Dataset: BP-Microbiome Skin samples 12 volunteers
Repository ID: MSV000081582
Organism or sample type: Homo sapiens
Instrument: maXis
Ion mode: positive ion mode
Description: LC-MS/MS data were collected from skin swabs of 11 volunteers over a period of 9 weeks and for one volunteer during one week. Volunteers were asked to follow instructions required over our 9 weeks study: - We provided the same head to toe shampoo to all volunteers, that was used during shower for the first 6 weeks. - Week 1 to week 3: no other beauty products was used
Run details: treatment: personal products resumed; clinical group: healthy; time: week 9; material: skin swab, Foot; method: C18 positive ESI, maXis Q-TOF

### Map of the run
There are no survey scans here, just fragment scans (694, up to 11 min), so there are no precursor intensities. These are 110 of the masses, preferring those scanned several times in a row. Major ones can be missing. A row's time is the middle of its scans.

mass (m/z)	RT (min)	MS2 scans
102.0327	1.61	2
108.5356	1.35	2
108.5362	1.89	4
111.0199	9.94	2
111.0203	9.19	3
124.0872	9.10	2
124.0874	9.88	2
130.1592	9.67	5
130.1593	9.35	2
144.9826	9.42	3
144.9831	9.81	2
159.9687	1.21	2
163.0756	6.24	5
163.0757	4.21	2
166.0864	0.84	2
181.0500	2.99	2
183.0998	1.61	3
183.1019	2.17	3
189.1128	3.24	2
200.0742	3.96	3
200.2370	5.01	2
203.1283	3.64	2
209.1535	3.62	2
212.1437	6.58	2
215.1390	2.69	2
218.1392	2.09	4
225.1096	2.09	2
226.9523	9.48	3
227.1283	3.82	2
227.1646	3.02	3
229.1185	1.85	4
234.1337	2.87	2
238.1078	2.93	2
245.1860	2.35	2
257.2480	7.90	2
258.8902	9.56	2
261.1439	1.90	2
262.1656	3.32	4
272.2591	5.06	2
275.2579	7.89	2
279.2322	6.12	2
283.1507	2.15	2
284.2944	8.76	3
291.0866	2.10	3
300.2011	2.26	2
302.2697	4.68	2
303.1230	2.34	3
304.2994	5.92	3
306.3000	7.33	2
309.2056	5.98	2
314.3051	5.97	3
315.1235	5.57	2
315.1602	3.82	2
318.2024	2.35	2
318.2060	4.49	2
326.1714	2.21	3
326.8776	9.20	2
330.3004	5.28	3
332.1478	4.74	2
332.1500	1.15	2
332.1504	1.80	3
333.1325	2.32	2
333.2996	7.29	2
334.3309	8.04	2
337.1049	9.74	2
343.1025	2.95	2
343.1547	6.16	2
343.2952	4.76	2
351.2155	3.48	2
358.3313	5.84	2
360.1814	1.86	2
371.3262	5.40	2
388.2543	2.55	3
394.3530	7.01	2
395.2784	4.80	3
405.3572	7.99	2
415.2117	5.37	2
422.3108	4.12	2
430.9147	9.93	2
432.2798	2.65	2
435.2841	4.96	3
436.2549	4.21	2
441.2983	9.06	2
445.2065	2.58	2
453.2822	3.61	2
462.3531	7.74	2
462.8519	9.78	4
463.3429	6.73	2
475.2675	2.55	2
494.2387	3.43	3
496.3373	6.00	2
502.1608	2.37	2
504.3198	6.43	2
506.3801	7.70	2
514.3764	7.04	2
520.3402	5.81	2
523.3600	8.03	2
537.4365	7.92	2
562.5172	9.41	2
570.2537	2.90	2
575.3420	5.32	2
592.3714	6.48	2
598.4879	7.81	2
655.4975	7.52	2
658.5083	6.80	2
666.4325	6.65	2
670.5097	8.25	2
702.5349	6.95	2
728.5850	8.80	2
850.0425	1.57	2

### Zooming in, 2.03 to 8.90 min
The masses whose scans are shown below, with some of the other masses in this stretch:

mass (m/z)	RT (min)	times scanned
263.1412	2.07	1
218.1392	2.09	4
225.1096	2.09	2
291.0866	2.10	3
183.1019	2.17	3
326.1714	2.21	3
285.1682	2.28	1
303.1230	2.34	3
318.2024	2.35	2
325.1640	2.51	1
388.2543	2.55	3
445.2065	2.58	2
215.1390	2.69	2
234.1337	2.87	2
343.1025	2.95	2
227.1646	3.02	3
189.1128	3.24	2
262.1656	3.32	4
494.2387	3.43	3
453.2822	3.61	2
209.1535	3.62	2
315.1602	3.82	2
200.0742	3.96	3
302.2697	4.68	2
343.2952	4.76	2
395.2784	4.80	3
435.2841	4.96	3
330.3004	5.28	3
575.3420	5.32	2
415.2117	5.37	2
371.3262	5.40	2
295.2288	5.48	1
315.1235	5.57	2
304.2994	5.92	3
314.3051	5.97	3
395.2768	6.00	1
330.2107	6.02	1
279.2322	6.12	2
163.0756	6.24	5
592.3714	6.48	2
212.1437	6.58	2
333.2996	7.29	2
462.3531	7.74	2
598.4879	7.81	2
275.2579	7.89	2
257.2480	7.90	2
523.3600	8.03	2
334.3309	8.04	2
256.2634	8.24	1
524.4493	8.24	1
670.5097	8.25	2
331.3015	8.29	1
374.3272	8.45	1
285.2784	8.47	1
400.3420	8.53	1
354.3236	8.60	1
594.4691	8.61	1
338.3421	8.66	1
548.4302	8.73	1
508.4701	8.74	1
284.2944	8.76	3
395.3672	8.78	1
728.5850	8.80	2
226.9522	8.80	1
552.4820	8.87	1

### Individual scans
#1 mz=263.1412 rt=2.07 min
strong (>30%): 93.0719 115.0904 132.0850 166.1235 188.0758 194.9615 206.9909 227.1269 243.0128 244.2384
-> Best ion formula, uncertain: C11H23N2O3S+. This spectrum alone may not be enough to confirm it. Some main peaks are unassigned, so the spectrum may be mixed.

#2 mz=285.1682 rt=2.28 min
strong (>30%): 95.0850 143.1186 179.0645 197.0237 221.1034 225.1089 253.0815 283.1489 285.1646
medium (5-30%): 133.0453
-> Small ions: 143.1186 C7H15N2O+.

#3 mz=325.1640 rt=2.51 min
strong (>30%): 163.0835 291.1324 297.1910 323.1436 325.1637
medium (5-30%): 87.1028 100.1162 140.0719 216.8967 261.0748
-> Possibly a dimer of the ion at 163.0835. Small ions: 140.0719 C7H10NO2+.

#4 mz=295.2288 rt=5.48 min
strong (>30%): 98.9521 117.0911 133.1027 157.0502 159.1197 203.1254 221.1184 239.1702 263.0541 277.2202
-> Best ion formula, uncertain: C18H31O3+. This scan alone may not settle the call. Some main peaks are unassigned, so the spectrum may be mixed.

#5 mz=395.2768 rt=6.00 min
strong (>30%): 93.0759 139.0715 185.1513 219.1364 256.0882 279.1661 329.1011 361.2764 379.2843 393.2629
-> No annotation.

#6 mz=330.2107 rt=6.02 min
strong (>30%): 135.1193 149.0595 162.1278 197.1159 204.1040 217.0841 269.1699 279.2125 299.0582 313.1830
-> Mass differences fit NH3 to 313.1830.

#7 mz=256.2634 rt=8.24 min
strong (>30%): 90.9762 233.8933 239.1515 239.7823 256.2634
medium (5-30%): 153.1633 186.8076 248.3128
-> Best ion formula, uncertain: C16H34NO+. Some main peaks are unassigned, so the spectrum may be mixed.

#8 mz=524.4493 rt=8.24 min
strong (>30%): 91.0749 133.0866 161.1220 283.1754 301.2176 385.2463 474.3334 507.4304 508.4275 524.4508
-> Best ion formula, uncertain: C28H62NO7+. This scan alone may not settle the call. Some main peaks are unassigned, so the spectrum may be mixed.

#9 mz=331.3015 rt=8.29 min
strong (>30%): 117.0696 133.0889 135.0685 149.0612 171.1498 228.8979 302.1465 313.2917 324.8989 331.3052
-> Mass differences fit H2O to 313.2917. Small ions: 117.0696 C9H9+.

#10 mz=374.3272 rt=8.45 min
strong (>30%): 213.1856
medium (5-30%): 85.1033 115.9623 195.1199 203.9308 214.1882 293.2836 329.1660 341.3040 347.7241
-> Best ion formula, uncertain: C21H44NO4+. Some main peaks are unassigned, so the spectrum may be mixed.

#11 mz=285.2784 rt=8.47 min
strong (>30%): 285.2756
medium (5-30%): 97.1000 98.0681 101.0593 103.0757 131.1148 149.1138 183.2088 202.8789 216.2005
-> Best ion formula, uncertain: C18H37O2+. Some main peaks are unassigned, so the spectrum may be mixed.

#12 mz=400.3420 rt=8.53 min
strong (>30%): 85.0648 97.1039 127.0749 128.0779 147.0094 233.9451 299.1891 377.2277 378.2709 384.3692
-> Best ion formula, uncertain: C23H46NO4+. Some main peaks are unassigned, so the spectrum may be mixed.

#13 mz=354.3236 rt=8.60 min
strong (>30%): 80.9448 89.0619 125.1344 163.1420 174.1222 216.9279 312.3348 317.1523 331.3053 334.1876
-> No annotation.

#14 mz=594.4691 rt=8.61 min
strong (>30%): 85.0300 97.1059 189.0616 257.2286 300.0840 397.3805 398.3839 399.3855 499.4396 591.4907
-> Best ion formula, uncertain: C35H64NO6+. This scan alone may not settle the call. Some main peaks are unassigned, so the spectrum may be mixed.

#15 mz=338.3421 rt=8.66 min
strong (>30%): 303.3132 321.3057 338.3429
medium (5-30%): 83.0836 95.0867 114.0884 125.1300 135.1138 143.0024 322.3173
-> Ion formula C22H44NO+; adduct and structure open. This scan alone may not settle the call. Some main peaks are unassigned, so the spectrum may be mixed.

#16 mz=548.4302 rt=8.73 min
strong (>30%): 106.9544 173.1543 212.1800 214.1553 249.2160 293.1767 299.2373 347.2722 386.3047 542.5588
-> Best ion formula, uncertain: C33H58NO5+. Some main peaks are unassigned, so the spectrum may be mixed.

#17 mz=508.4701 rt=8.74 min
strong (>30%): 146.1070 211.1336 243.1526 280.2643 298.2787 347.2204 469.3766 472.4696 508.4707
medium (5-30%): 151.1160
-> Best ion formula, uncertain: C32H62NO3+. This scan alone may not settle the call. Some main peaks are unassigned, so the spectrum may be mixed.

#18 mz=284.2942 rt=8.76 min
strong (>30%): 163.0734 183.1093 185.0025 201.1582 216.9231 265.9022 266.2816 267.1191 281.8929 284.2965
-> Best ion formula, uncertain: C18H38NO+. Some main peaks are unassigned, so the spectrum may be mixed.

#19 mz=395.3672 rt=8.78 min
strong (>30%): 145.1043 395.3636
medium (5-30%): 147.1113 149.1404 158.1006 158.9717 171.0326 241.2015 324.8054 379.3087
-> Best ion formula, uncertain: C29H47+. This scan alone may not settle the call. Some main peaks are unassigned, so the spectrum may be mixed.

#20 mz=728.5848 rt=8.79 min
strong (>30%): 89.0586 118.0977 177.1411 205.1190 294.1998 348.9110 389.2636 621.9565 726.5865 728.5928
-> Best ion formula, uncertain: C38H82NO11+. This scan alone may not settle the call. Some main peaks are unassigned, so the spectrum may be mixed.

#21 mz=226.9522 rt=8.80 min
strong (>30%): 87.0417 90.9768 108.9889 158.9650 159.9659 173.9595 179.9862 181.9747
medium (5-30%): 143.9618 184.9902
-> Likely salt cluster ion. This scan alone may not settle the call.

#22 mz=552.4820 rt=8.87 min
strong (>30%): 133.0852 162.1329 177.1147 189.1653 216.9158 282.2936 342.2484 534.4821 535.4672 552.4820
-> Best ion formula, uncertain: C30H66NO7+. This scan alone may not settle the call. Some main peaks are unassigned, so the spectrum may be mixed.

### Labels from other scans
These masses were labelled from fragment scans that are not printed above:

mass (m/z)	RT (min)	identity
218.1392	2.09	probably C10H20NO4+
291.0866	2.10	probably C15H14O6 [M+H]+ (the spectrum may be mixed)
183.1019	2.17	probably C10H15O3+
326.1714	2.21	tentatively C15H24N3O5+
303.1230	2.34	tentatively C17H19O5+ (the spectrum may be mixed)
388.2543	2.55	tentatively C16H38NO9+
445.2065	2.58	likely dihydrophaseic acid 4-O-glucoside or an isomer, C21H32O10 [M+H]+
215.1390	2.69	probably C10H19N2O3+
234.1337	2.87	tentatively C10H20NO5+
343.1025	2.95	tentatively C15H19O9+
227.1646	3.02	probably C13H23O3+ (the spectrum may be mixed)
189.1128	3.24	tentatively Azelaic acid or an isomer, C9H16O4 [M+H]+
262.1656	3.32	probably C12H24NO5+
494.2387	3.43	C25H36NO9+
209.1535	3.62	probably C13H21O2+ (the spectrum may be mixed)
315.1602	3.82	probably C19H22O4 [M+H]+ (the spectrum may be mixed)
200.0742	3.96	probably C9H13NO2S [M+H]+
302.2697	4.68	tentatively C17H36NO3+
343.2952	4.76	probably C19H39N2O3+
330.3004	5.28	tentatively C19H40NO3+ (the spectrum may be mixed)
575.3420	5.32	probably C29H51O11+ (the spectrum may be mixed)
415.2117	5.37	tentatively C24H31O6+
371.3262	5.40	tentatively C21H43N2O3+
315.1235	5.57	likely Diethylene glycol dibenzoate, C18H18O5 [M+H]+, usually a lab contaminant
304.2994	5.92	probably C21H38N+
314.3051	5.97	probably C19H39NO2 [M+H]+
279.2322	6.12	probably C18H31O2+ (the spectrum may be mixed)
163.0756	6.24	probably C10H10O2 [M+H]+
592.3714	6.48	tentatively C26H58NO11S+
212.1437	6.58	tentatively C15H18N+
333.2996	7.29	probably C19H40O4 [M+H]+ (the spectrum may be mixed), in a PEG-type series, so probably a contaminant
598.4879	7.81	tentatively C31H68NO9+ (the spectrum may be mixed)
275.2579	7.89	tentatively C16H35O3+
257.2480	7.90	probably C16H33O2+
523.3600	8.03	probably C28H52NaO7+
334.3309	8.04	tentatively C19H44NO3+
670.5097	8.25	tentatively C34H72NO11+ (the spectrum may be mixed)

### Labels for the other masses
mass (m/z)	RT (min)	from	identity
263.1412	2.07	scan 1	tentatively C11H23N2O3S+ (the spectrum may be mixed)
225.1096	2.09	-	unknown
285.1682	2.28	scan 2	unknown
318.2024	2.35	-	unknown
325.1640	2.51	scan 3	unknown
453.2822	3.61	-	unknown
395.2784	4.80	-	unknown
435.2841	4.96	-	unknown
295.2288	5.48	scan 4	tentatively C18H31O3+ (the spectrum may be mixed)
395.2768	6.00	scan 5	unknown
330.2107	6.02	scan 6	unknown
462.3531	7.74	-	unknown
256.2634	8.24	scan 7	tentatively C16H34NO+ (the spectrum may be mixed)
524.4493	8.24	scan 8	tentatively C28H62NO7+ (the spectrum may be mixed)
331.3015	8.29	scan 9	unknown
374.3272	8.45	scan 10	tentatively C21H44NO4+ (the spectrum may be mixed)
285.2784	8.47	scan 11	tentatively C18H37O2+ (the spectrum may be mixed)
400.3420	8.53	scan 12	tentatively C23H46NO4+ (the spectrum may be mixed)
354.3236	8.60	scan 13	unknown
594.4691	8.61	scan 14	tentatively C35H64NO6+ (the spectrum may be mixed)
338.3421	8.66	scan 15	probably C22H44NO+ (the spectrum may be mixed)
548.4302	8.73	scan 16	tentatively C33H58NO5+ (the spectrum may be mixed)
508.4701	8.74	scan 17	tentatively C32H62NO3+ (the spectrum may be mixed)
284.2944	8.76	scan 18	tentatively C18H38NO+ (the spectrum may be mixed)
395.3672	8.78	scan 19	tentatively C29H47+ (the spectrum may be mixed)
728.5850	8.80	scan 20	tentatively C38H82NO11+ (the spectrum may be mixed)
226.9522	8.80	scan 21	probably a salt cluster ion
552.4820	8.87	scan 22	tentatively C30H66NO7+ (the spectrum may be mixed)